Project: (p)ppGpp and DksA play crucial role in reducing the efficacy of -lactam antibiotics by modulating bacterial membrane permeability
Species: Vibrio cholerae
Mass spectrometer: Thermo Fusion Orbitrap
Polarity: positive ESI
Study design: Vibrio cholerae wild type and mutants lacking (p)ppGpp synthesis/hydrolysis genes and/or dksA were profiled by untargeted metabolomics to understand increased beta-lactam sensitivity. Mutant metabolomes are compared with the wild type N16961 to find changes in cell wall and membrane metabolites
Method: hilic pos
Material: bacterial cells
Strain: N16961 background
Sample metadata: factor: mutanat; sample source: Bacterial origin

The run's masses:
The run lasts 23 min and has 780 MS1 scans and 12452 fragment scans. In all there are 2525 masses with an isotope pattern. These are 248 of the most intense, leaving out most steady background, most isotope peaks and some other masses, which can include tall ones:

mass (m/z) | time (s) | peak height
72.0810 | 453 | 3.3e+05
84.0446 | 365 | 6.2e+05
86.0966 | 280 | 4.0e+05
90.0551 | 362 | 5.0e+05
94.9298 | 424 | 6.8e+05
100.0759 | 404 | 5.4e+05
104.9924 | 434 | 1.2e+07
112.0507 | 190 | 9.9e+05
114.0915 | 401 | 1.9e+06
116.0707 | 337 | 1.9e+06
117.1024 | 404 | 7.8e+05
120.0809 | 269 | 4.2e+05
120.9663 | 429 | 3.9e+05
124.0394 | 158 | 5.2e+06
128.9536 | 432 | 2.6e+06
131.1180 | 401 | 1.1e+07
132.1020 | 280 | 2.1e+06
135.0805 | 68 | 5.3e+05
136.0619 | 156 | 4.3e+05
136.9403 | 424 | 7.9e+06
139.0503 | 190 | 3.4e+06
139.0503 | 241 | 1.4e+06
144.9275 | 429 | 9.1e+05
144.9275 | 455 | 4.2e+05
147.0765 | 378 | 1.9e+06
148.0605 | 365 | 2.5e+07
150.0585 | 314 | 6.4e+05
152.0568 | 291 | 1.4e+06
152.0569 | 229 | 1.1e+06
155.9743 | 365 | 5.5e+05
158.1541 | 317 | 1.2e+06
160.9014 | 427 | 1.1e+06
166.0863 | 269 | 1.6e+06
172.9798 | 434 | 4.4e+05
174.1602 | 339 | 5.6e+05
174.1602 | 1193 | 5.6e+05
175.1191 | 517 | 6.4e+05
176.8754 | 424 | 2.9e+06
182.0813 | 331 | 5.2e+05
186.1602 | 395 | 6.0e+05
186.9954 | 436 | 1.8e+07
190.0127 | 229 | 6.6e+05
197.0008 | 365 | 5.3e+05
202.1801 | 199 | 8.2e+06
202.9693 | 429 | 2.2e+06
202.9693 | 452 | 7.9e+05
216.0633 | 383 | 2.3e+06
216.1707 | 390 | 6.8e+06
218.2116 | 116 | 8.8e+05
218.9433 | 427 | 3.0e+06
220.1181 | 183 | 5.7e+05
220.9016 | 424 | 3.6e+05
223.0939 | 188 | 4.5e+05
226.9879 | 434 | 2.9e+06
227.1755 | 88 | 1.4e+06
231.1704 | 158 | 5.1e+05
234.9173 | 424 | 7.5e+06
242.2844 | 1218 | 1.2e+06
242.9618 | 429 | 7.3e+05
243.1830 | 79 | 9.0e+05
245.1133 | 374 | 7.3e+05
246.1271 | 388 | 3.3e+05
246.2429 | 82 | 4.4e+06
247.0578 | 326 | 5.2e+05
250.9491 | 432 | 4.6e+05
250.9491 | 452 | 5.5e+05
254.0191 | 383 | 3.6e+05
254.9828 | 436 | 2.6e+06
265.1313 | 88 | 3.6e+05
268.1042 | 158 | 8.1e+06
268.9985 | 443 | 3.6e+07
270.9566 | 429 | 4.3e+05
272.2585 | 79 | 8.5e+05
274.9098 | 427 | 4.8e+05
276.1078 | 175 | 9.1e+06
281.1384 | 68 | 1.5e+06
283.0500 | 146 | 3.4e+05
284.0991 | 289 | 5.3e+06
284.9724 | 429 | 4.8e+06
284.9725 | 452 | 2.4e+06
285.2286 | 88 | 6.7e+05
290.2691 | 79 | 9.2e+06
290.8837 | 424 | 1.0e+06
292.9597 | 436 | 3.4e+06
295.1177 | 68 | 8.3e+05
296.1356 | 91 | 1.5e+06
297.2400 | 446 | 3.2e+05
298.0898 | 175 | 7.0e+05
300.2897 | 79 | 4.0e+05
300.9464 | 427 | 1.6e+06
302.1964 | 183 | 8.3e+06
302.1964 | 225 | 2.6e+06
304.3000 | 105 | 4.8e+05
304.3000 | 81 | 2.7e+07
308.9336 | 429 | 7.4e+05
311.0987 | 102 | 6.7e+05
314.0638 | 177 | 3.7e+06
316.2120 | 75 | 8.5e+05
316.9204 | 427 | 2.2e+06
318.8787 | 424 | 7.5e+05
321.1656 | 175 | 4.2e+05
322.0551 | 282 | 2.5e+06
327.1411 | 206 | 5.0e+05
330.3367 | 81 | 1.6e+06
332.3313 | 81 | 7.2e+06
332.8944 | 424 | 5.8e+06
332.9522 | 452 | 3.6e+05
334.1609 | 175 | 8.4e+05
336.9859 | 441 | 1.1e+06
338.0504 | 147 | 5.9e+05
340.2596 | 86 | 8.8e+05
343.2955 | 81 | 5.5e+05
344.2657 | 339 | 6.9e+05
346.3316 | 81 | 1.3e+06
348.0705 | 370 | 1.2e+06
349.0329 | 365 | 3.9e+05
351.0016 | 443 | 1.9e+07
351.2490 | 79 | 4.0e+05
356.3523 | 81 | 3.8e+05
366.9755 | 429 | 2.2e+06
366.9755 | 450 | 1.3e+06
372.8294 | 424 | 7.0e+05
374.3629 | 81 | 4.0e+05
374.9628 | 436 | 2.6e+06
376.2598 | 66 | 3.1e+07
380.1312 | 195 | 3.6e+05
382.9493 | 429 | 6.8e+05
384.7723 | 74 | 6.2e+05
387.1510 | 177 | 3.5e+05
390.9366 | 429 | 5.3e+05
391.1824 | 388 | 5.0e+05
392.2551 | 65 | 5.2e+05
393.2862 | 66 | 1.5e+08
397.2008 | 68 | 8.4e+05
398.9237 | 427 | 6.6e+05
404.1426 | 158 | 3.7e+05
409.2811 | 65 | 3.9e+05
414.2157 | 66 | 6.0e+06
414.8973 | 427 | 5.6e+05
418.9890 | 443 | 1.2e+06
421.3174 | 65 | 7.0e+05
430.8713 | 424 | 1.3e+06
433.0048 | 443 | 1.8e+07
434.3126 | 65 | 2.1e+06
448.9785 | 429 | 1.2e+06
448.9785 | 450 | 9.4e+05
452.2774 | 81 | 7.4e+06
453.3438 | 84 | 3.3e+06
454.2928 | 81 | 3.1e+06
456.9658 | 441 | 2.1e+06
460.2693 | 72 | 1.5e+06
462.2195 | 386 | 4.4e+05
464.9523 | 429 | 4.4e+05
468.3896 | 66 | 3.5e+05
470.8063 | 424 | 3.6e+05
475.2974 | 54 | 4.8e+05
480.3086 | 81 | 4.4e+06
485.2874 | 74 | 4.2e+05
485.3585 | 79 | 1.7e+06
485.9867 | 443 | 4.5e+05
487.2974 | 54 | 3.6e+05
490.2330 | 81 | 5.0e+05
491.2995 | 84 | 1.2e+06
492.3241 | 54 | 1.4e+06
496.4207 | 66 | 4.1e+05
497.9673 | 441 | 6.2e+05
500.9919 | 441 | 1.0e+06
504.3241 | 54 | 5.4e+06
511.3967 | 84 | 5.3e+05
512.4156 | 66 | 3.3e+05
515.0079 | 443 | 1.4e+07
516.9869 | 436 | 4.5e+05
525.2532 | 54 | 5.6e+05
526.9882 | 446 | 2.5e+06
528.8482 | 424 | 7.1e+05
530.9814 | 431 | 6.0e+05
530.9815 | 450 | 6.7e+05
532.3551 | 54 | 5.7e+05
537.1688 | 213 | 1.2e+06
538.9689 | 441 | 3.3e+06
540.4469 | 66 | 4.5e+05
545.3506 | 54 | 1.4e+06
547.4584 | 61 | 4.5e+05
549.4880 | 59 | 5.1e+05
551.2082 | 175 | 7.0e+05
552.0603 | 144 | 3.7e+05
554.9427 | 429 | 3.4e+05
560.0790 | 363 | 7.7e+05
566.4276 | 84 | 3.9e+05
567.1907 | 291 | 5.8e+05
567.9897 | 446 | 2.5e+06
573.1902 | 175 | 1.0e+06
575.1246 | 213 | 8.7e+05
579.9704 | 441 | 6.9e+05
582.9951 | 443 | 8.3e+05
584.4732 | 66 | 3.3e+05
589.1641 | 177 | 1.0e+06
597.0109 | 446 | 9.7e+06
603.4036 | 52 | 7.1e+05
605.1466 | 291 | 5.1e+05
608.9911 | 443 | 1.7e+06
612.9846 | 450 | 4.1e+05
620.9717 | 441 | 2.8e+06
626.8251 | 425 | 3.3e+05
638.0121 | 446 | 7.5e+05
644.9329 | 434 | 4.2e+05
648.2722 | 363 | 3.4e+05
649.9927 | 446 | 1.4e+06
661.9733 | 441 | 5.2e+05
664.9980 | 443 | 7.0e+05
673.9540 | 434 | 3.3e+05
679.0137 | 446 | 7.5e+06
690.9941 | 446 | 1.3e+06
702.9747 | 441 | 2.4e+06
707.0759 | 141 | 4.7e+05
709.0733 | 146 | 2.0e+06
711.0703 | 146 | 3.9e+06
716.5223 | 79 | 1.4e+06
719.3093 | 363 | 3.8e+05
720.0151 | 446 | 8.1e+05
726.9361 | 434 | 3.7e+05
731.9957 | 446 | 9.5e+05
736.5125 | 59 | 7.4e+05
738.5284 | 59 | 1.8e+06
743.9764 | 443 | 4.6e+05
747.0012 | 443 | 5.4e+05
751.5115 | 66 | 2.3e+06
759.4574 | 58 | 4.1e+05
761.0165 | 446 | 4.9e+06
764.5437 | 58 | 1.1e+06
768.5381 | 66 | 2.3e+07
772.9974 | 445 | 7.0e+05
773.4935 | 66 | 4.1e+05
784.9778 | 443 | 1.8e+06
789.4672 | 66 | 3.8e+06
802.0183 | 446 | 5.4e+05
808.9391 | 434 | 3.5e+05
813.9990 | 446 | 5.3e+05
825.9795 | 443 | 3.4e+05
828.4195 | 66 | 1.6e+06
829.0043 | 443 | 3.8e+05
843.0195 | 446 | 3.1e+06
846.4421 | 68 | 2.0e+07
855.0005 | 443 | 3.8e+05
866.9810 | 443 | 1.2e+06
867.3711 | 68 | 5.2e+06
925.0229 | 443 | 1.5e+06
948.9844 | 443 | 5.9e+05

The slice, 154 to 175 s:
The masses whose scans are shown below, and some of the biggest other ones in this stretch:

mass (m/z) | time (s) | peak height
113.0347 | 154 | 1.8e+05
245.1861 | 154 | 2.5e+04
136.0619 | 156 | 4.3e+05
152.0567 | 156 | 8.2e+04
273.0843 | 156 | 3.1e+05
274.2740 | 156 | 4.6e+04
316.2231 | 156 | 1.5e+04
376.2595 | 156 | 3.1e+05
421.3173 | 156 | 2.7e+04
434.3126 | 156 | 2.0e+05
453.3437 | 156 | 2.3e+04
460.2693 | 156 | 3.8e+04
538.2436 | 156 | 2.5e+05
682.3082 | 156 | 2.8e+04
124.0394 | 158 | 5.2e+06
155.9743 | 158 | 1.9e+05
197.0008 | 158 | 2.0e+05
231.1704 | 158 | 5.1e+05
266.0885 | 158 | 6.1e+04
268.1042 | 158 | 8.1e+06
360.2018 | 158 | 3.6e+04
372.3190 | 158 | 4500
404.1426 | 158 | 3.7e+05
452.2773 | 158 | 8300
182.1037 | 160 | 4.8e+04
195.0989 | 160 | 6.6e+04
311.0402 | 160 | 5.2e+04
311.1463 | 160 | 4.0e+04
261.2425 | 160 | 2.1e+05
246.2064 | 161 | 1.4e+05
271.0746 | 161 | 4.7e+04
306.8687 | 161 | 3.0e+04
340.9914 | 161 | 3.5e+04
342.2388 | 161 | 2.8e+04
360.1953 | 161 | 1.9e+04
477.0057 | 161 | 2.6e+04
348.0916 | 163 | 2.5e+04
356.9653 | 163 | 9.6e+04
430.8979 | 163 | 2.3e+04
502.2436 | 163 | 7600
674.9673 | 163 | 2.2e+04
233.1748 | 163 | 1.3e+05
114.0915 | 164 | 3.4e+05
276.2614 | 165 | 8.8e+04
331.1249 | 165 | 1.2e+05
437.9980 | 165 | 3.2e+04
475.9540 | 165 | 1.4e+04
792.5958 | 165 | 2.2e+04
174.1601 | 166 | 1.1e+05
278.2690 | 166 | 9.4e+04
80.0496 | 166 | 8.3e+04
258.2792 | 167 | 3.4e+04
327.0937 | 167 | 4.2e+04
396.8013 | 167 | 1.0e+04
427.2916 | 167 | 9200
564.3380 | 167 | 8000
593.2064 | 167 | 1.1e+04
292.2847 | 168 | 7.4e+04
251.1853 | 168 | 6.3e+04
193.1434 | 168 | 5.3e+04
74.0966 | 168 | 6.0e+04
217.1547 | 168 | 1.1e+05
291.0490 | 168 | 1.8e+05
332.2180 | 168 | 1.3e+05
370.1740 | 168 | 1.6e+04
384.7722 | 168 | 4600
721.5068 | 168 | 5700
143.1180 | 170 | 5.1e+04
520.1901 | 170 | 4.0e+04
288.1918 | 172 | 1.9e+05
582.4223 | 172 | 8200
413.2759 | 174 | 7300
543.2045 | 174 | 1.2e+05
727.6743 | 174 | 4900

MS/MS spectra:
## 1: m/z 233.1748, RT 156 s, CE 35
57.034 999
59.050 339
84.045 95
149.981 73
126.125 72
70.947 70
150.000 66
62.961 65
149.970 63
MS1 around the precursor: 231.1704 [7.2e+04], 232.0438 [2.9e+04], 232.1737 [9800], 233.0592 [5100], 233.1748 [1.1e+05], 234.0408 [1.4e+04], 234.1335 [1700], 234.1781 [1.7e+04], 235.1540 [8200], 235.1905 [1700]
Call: Ion formula probably C12H25O4+. Estimated probability 0.86.
Peak formulas, by exact mass: 57.034 C3H5O+; 59.050 C3H7O+

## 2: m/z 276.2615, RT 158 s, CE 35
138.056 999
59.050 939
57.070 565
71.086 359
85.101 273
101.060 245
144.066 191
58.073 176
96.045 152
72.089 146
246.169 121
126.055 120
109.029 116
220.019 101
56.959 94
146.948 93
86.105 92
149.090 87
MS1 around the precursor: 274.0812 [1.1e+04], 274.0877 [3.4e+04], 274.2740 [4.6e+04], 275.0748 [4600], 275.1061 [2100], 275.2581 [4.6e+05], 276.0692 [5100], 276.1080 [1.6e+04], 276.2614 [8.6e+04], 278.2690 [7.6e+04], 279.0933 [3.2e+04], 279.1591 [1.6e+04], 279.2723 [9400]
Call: Ion C16H35O3+, likely [M+H]+ of C16H34O3; structure open. What was isolated is the M+1 isotope of that ion. Estimated probability 0.89.

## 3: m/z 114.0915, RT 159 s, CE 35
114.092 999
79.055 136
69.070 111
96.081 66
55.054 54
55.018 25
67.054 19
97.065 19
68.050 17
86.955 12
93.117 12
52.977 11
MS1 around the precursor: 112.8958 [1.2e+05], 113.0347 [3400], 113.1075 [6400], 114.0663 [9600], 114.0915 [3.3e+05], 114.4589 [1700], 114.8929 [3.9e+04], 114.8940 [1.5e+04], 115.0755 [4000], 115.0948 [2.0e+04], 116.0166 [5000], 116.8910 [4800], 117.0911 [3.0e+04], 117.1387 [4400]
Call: Composition C6H12NO+; not identified further. Estimated probability 1.00.
Peak formulas, by exact mass: 55.018 C3H3O+ (C3H9N lost); 55.054 C4H7+ (C2H5NO lost); 67.054 C5H7+ (CH5NO lost); 68.050 C4H6N+ (C2H6O lost); 69.070 C5H9+ (CH3NO lost); 79.055 C6H7+ (H2O + NH3 lost); 96.081 C6H10N+ (H2O lost); 97.065 C6H9O+ (NH3 lost); 114.092 C6H12NO+ precursor

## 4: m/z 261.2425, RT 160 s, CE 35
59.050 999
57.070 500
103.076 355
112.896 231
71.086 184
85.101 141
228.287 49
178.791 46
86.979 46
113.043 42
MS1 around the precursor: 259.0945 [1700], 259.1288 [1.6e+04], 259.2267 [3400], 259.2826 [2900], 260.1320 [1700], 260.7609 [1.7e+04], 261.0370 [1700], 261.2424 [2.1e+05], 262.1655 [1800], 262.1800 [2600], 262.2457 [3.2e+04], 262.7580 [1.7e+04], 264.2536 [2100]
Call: Ion C15H33O3+, likely [M+H]+ of C15H32O3; structure open. Estimated probability 0.97. Class: Organooxygen compounds.
Structure candidates for C15H32O3 [M+H]+, most likely first: 1-[2-(2-methoxyethoxy)ethoxy]decane, CCCCCCCCCCOCCOCCOC, p=45%; none of these, p=55%
Peak formulas, by exact mass: 57.070 C4H9+; 59.050 C3H7O+; 71.086 C5H11+; 85.101 C6H13+; 103.076 C5H11O2+

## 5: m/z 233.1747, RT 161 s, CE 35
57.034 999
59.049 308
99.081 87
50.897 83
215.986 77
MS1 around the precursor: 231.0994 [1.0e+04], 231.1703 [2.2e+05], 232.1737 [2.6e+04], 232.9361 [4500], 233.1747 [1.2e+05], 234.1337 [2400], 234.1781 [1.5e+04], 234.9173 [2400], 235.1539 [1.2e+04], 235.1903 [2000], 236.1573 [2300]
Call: Composition C12H25O4+; not identified further. Estimated probability 0.99.
Structure candidates, most likely first: C=CCOCC(C)OCC(C)OCC(C)O as [M+H]+, p=15%; Tetrapropylene glycol, CC(O)COC(C)COC(C)COC(C)CO as [M+H-H2O]+, p=5%; none of these, p=80%
Peak formulas, by exact mass: 57.034 C3H5O+; 59.049 C3H7O+; 99.081 C6H11O+

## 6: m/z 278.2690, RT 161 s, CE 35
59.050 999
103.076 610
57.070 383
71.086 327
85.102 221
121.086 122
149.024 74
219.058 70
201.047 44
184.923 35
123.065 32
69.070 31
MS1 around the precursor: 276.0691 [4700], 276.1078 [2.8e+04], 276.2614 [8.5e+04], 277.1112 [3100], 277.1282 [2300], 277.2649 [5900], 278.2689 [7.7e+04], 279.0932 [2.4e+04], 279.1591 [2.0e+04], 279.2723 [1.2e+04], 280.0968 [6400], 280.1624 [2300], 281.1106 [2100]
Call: Tentatively 1-[2-(2-methoxyethoxy)ethoxy]decane, CCCCCCCCCCOCCOCCOC or a related isomer (C15H32O3, [M+NH4]+). Estimated probability 0.52.
Peak formulas, by exact mass: 57.070 C4H9+; 59.050 C3H7O+; 71.086 C5H11+; 85.102 C6H13+; 103.076 C5H11O2+; 121.086 C5H13O3+

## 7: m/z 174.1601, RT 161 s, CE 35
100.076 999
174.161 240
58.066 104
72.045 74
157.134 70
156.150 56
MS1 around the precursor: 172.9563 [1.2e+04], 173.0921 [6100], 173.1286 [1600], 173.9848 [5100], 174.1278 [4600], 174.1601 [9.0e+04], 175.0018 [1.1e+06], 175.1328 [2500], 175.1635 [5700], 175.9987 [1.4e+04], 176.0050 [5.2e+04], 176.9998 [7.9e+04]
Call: Tentatively N-[3-(3-aminopropylamino)propyl]acetamide, CC(=O)NCCCNCCCN or a related isomer (C8H19N3O, [M+H]+). Estimated probability 0.52.
Structure candidates for C8H19N3O [M+H]+, most likely first: N-[3-(3-aminopropylamino)propyl]acetamide, CC(=O)NCCCNCCCN, p=38%; none of these, p=62%
Peak formulas, by exact mass: 58.066 C3H8N+; 72.045 C3H6NO+; 100.076 C5H10NO+ (C3H10N2 lost); 156.150 C8H18N3+ (H2O lost); 157.134 C8H17N2O+ (NH3 lost); 174.161 C8H20N3O+ precursor

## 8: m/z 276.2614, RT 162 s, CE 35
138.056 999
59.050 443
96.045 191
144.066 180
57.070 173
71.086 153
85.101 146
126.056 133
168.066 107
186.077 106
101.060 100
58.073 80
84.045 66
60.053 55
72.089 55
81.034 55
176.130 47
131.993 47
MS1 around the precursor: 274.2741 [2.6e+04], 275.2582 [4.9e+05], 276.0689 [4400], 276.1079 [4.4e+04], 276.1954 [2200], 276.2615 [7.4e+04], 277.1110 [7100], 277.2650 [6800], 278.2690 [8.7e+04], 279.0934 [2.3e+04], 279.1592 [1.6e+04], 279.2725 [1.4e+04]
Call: Composition C16H35O3+; not identified further. What was isolated is the M+1 isotope of that ion.

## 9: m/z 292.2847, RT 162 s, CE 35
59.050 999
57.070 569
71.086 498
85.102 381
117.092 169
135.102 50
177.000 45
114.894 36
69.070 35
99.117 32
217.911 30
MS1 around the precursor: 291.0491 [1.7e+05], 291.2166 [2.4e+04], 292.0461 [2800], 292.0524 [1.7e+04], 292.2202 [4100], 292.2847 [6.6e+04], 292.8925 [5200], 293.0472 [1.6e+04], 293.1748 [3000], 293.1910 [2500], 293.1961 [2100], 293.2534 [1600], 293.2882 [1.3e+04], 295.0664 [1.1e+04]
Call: Ion C16H38NO3+, likely [M+NH4]+ of C16H34O3; structure open. Estimated probability 0.95.
Peak formulas, by exact mass: 57.070 C4H9+; 59.050 C3H7O+; 71.086 C5H11+; 85.102 C6H13+; 117.092 C6H13O2+; 135.102 C6H15O3+

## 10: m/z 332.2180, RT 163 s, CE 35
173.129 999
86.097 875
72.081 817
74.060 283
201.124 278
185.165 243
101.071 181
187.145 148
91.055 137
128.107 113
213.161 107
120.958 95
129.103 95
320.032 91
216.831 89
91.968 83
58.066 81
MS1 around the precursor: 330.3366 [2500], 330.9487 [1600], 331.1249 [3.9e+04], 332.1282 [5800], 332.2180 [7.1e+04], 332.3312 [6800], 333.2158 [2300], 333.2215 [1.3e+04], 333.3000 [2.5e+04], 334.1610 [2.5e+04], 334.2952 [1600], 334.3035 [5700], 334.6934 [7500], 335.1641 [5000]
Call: Ion C15H30N3O5+, likely [M+H]+ of C15H29N3O5; structure open. Estimated probability 0.95.
Structure candidates for C15H29N3O5 [M+H]+, most likely first: Thr-Val-Leu, CC(C)CC(NC(=O)C(NC(=O)C(N)C(C)O)C(C)C)C(=O)O, p=21%; Thr-Val-Ile, CCC(C)C(NC(=O)C(NC(=O)C(N)C(C)O)C(C)C)C(=O)O, p=9%; none of these, p=70%
Peak formulas, by exact mass: 58.066 C3H8N+; 72.081 C4H10N+; 74.060 C3H8NO+; 86.097 C5H12N+; 91.055 C7H7+; 101.071 C4H9N2O+; 128.107 C7H14NO+; 129.103 C6H13N2O+; 173.129 C8H17N2O2+; 185.165 C10H21N2O+; 187.145 C9H19N2O2+; 201.124 C9H17N2O3+; 213.161 C11H21N2O2+

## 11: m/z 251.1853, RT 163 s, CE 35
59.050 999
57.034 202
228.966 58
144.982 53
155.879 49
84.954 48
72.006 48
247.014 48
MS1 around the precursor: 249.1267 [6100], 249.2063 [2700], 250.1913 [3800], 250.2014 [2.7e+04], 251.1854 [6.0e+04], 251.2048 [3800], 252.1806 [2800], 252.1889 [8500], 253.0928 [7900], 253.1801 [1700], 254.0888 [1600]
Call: Tentatively Tetrapropylene glycol, CC(O)COC(C)COC(C)COC(C)CO (C12H26O5, [M+H]+). Estimated probability 0.67.
Structure candidates for C12H26O5 [M+H]+, most likely first: Tetrapropylene glycol, CC(O)COC(C)COC(C)COC(C)CO, p=67%; CC(O)COC(C)COCC(C)OCC(C)O, p=5%; none of these, p=28%
Peak formulas, by exact mass: 57.034 C3H5O+; 59.050 C3H7O+

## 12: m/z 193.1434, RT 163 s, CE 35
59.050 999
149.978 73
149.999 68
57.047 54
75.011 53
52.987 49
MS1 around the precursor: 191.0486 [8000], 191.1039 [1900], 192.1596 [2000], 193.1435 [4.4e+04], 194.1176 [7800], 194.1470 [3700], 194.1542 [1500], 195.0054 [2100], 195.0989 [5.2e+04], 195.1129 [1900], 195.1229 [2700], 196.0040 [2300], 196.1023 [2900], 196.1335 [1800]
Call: Ion C9H21O4+, likely [M+H]+ of C9H20O4; structure open. Estimated probability 0.94.
Structure candidates for C9H20O4 [M+H]+, most likely first: 2-[2-(2-hydroxypropoxy)propoxy]propan-1-ol, CC(O)COC(C)COC(C)CO, p=6%; 1-[2-(2-hydroxypropoxy)propoxy]propan-2-ol, CC(O)COCC(C)OCC(C)O, p=6%; none of these, p=88%
Peak formulas, by exact mass: 59.050 C3H7O+

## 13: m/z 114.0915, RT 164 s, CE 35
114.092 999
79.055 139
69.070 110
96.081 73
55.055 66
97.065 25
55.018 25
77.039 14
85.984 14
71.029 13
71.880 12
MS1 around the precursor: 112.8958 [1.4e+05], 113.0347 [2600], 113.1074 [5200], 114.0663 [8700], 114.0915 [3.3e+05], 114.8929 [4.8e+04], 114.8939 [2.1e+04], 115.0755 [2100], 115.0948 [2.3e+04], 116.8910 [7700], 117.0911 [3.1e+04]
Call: Composition C6H12NO+; not identified further. Estimated probability 1.00.
Peak formulas, by exact mass: 55.018 C3H3O+ (C3H9N lost); 55.055 C4H7+ (C2H5NO lost); 69.070 C5H9+ (CH3NO lost); 79.055 C6H7+ (H2O + NH3 lost); 96.081 C6H10N+ (H2O lost); 97.065 C6H9O+ (NH3 lost); 114.092 C6H12NO+ precursor

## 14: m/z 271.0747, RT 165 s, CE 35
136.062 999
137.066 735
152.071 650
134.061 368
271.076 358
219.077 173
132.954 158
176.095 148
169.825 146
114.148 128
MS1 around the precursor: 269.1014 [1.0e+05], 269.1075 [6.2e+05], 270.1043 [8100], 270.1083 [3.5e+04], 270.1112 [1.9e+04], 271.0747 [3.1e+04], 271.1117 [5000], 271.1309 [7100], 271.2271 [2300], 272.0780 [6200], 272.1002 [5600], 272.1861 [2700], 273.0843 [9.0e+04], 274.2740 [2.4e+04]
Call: No confident formula. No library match.

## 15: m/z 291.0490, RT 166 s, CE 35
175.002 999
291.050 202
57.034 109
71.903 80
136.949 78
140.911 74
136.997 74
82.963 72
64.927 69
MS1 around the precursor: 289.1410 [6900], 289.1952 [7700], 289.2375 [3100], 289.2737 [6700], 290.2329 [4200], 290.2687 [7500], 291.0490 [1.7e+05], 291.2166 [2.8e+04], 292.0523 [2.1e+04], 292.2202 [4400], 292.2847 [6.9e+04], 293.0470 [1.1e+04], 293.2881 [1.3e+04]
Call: Candidate ion formulas, none certain: C8H12N4O6P+, score 0.15. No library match.

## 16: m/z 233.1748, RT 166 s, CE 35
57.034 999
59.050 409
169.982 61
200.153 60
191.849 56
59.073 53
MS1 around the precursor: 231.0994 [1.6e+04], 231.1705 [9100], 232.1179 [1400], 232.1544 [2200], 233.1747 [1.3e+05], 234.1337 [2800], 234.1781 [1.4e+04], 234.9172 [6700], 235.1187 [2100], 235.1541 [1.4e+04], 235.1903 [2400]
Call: Ion formula probably C12H25O4+. Estimated probability 0.87.
Structure candidates, most likely first: 3-[3-(3-prop-2-enoxypropoxy)propoxy]propan-1-ol, C=CCOCCCOCCCOCCCO as [M+H]+, p=5%; Tetrapropylene glycol, CC(O)COC(C)COC(C)COC(C)CO as [M+H-H2O]+, p=5%; CC=COC(C)COCC(C)OCC(C)O as [M+H]+ (in silico), p=3%; none of these, p=87%
Peak formulas, by exact mass: 57.034 C3H5O+; 59.050 C3H7O+

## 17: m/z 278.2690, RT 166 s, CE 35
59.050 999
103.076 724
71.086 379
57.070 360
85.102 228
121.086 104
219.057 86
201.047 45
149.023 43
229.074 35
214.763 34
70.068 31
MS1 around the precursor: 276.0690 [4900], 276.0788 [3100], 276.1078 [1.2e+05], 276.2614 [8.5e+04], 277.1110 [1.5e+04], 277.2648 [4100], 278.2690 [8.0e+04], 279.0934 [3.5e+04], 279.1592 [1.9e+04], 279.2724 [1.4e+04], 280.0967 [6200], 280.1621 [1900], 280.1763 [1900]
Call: Tentatively 1-[2-(2-methoxyethoxy)ethoxy]decane, CCCCCCCCCCOCCOCCOC or a related isomer (C15H32O3, [M+NH4]+). Estimated probability 0.52.
Peak formulas, by exact mass: 57.070 C4H9+; 59.050 C3H7O+; 71.086 C5H11+; 85.102 C6H13+; 103.076 C5H11O2+; 121.086 C5H13O3+

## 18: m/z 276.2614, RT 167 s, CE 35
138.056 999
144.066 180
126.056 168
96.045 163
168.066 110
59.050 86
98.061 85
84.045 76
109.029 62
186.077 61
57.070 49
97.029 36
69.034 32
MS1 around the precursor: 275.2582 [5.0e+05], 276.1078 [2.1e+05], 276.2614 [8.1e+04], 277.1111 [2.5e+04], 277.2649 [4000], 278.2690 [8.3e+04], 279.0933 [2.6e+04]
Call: Ion formula probably C16H35O3+. What was isolated is the M+1 isotope of that ion. The spectrum may be mixed.

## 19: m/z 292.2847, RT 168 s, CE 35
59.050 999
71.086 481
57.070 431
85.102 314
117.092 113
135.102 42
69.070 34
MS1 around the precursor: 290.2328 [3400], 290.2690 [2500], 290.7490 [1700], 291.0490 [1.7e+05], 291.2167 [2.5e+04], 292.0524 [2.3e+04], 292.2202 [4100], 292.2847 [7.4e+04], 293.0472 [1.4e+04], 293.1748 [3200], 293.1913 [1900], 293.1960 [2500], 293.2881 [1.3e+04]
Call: Ion C16H38NO3+, likely [M+NH4]+ of C16H34O3; structure open. Estimated probability 0.95.
Peak formulas, by exact mass: 57.070 C4H9+; 59.050 C3H7O+; 71.086 C5H11+; 85.102 C6H13+; 117.092 C6H13O2+; 135.102 C6H15O3+

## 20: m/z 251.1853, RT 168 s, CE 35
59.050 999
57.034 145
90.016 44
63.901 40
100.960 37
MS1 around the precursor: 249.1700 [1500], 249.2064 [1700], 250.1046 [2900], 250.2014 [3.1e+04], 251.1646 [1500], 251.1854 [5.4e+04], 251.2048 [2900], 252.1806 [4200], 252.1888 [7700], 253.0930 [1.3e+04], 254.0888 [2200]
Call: Tentatively Tetrapropylene glycol, CC(O)COC(C)COC(C)COC(C)CO (C12H26O5, [M+H]+). Estimated probability 0.56. Class: Organooxygen compounds.
Structure candidates for C12H26O5 [M+H]+, most likely first: Tetrapropylene glycol, CC(O)COC(C)COC(C)COC(C)CO, p=56%; CC(O)COC(C)COCC(C)OCC(C)O, p=9%; CCC(O)OC(C)COCC(C)OC(O)CC, p=5%; 1-[2-[2-(2-hydroxypropoxy)propoxy]propoxy]propan-2-ol, CC(O)COCC(C)OCC(C)OCC(C)O, p=3%; none of these, p=27%
Peak formulas, by exact mass: 57.034 C3H5O+; 59.050 C3H7O+

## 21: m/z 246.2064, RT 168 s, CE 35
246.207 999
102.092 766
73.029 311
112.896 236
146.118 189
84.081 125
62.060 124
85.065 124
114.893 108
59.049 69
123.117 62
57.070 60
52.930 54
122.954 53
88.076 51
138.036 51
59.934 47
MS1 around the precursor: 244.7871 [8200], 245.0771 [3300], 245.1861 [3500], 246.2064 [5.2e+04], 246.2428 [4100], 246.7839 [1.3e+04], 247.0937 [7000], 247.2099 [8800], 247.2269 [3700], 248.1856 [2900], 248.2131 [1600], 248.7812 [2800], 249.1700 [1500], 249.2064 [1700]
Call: Ion formula probably C13H28NO3+. Estimated probability 0.68.
Structure candidates for C13H27NO3 [M+H]+, most likely first: CC1(C)CC(OCCO)CC(C)(C)N1CCO, p=43%; 1,3-bis(2-hydroxyethyl)-2,2,6,6-tetramethylpiperidin-4-ol, CC1(C)CC(O)C(CCO)C(C)(C)N1CCO, p=3%; none of these, p=54%
Peak formulas, by exact mass: 57.070 C4H9+; 59.049 C3H7O+; 62.060 C2H8NO+; 73.029 C3H5O2+; 84.081 C5H10N+; 85.065 C5H9O+; 88.076 C4H10NO+; 102.092 C5H12NO+; 123.117 C9H15+; 146.118 C7H16NO2+; 246.207 C13H28NO3+ precursor

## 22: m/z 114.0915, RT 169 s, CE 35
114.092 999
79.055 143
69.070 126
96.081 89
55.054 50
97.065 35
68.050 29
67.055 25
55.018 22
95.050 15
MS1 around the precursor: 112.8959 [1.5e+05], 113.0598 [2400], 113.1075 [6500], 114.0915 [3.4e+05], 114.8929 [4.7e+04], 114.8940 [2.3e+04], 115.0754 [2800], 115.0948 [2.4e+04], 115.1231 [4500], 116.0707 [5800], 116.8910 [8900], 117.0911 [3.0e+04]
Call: Composition C6H12NO+; not identified further. Estimated probability 1.00.
Peak formulas, by exact mass: 55.018 C3H3O+ (C3H9N lost); 55.054 C4H7+ (C2H5NO lost); 67.055 C5H7+ (CH5NO lost); 68.050 C4H6N+ (C2H6O lost); 69.070 C5H9+ (CH3NO lost); 79.055 C6H7+ (H2O + NH3 lost); 96.081 C6H10N+ (H2O lost); 97.065 C6H9O+ (NH3 lost); 114.092 C6H12NO+ precursor

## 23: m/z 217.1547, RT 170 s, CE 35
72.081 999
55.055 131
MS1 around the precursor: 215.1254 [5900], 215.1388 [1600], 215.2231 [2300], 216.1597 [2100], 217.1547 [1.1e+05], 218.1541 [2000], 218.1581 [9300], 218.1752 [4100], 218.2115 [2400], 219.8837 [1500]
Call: Tentatively Valylvaline, CC(C)C(N)C(=O)NC(C(=O)O)C(C)C or a related isomer (C10H20N2O3, [M+H]+). Estimated probability 0.57. Class: Carboxylic acids and derivatives.
Peak formulas, by exact mass: 55.055 C4H7+; 72.081 C4H10N+

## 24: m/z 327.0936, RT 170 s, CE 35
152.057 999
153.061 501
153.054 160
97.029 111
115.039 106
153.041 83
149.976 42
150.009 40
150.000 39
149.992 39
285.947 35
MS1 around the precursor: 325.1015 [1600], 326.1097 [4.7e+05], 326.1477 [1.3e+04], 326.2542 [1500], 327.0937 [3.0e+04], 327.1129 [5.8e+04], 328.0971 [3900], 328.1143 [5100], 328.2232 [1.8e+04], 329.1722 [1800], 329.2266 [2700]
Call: No confident formula. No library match. The spectrum may be mixed.

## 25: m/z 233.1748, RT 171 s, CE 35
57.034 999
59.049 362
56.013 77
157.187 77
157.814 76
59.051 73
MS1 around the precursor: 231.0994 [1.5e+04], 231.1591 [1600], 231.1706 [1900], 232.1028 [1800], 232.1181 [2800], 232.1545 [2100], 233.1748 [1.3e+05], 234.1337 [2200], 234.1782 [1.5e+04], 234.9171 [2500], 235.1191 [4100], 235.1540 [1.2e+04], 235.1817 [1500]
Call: Composition C12H25O4+; not identified further. Estimated probability 0.99.
Structure candidates, most likely first: C=CCOCC(C)OCC(C)OCC(C)O as [M+H]+, p=15%; Tetrapropylene glycol, CC(O)COC(C)COC(C)COC(C)CO as [M+H-H2O]+, p=5%; none of these, p=80%
Peak formulas, by exact mass: 57.034 C3H5O+; 59.049 C3H7O+

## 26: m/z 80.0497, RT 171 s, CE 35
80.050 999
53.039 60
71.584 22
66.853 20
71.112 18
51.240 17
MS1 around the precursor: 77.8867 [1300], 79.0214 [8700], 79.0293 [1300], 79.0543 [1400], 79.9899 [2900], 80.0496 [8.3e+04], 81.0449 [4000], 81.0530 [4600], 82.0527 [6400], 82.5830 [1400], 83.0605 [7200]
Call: Composition C5H6N+; not identified further. This scan alone may not settle the call.

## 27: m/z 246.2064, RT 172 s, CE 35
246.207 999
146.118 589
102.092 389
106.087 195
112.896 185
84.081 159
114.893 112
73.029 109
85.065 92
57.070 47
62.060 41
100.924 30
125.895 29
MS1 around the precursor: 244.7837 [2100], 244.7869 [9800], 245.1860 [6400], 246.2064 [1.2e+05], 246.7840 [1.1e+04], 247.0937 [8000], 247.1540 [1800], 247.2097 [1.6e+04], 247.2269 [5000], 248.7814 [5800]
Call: Ion C13H28NO3+, likely [M+H]+ of C13H27NO3; structure open. Estimated probability 0.89.
Structure candidates for C13H27NO3 [M+H]+, most likely first: CC1(C)CC(O)CC(C)(C)N1CCOCCO (in silico), p=14%; CC1(C)CC(OCCO)CC(C)(C)N1CCO, p=6%; CC1(C)CC(O)CC(C)(C)N1C(C)(O)CCO, p=4%; none of these, p=76%
Peak formulas, by exact mass: 57.070 C4H9+; 62.060 C2H8NO+; 73.029 C3H5O2+; 84.081 C5H10N+; 85.065 C5H9O+; 102.092 C5H12NO+; 106.087 C4H12NO2+; 146.118 C7H16NO2+; 246.207 C13H28NO3+ precursor

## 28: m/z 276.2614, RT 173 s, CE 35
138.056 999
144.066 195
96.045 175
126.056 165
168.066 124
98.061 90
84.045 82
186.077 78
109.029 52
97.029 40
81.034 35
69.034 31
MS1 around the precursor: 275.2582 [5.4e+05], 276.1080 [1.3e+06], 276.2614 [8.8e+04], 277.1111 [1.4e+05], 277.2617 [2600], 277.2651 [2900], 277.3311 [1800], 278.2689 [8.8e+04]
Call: Ion formula probably C16H35O3+. What was isolated is the M+1 isotope of that ion. The spectrum may be mixed.

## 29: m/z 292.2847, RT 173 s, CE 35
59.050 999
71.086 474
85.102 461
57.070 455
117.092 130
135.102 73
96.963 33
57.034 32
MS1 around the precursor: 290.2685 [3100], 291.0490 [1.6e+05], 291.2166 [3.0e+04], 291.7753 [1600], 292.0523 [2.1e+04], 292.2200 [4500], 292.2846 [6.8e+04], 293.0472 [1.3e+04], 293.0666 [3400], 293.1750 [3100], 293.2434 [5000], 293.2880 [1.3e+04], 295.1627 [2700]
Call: Ion C16H38NO3+, likely [M+NH4]+ of C16H34O3; structure open. Estimated probability 0.95.
Peak formulas, by exact mass: 57.070 C4H9+; 59.050 C3H7O+; 71.086 C5H11+; 85.102 C6H13+; 117.092 C6H13O2+; 135.102 C6H15O3+

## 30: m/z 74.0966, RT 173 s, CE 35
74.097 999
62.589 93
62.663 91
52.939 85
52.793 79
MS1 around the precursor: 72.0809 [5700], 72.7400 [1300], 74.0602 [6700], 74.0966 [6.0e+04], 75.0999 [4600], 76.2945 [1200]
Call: Composition C4H12N+; not identified further. This scan alone may not settle the call.

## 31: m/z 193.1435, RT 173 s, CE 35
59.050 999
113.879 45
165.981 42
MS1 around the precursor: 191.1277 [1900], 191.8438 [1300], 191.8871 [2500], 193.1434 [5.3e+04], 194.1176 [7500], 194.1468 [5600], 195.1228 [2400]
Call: Composition C9H21O4+; not identified further. Estimated probability 0.97.
Peak formulas, by exact mass: 59.050 C3H7O+

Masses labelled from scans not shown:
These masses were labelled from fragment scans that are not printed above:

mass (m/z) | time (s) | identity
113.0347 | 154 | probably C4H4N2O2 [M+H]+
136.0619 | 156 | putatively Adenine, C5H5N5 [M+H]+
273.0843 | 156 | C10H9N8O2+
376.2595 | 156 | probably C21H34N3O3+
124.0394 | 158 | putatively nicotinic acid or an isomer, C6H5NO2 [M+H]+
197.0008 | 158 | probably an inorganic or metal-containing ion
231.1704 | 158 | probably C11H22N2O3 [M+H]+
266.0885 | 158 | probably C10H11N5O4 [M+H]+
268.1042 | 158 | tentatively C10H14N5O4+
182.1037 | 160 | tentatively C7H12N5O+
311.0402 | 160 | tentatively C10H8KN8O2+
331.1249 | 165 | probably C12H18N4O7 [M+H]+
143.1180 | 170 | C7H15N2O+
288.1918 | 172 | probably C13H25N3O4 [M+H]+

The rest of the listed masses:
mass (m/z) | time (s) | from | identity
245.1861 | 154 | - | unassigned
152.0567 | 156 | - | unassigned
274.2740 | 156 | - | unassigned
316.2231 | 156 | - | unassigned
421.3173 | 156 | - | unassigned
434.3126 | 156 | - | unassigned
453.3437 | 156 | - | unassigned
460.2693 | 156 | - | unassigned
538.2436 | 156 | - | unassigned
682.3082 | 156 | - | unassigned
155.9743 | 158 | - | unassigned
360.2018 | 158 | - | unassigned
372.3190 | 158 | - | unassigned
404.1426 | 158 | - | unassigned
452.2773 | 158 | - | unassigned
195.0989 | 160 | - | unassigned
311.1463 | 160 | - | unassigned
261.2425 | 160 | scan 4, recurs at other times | probably C15H32O3 [M+H]+ (perhaps background, or a peak's tail)
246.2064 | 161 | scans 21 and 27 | probably C13H27NO3 [M+H]+
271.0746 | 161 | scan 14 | unassigned
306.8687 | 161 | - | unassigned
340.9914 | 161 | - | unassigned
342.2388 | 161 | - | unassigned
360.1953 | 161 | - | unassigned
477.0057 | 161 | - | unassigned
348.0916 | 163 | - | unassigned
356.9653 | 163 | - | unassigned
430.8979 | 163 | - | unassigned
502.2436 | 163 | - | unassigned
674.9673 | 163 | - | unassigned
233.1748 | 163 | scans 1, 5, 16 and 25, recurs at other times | tentatively C12H25O4+ (perhaps background, or a peak's tail)
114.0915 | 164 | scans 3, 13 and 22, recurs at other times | C6H12NO+ (perhaps background, or a peak's tail)
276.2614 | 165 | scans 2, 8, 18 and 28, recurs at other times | perhaps an isotope peak of C16H35O3+ (perhaps background, or a peak's tail)
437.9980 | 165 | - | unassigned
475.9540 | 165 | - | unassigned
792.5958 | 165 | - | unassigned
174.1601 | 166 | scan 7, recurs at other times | tentatively N-[3-(3-aminopropylamino)propyl]acetamide or an isomer, C8H19N3O [M+H]+ (perhaps background, or a peak's tail)
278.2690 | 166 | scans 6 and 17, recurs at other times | tentatively 1-[2-(2-methoxyethoxy)ethoxy]decane or an isomer, C15H32O3 [M+NH4]+, usually a lab contaminant (perhaps background, or a peak's tail)
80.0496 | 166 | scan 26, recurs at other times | probably C5H6N+ (perhaps background, or a peak's tail)
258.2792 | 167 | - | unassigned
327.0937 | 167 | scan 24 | unassigned
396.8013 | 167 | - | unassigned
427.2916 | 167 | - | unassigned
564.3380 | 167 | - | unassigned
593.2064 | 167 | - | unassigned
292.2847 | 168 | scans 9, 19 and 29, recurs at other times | probably C16H34O3 [M+NH4]+ (perhaps background, or a peak's tail)
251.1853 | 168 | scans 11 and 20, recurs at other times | tentatively Tetrapropylene glycol, C12H26O5 [M+H]+, usually a lab contaminant (perhaps background, or a peak's tail)
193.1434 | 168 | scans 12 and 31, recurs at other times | probably C9H20O4 [M+H]+ (perhaps background, or a peak's tail)
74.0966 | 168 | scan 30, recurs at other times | probably C4H12N+ (perhaps background, or a peak's tail)
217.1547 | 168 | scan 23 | tentatively Valylvaline or an isomer, C10H20N2O3 [M+H]+
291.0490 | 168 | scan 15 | unassigned
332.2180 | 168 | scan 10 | probably C15H29N3O5 [M+H]+
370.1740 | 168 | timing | probably [M+K]+ of the molecule that gives 332.2180 (C15H29N3O5)
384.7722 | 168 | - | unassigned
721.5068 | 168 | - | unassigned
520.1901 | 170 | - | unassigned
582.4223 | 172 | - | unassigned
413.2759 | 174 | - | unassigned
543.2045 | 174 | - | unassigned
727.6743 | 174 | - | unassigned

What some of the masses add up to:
- At 168 s, 2 masses probably come from one molecule, C15H29N3O5: 332.2180 [M+H]+ and 370.1740 [M+K]+.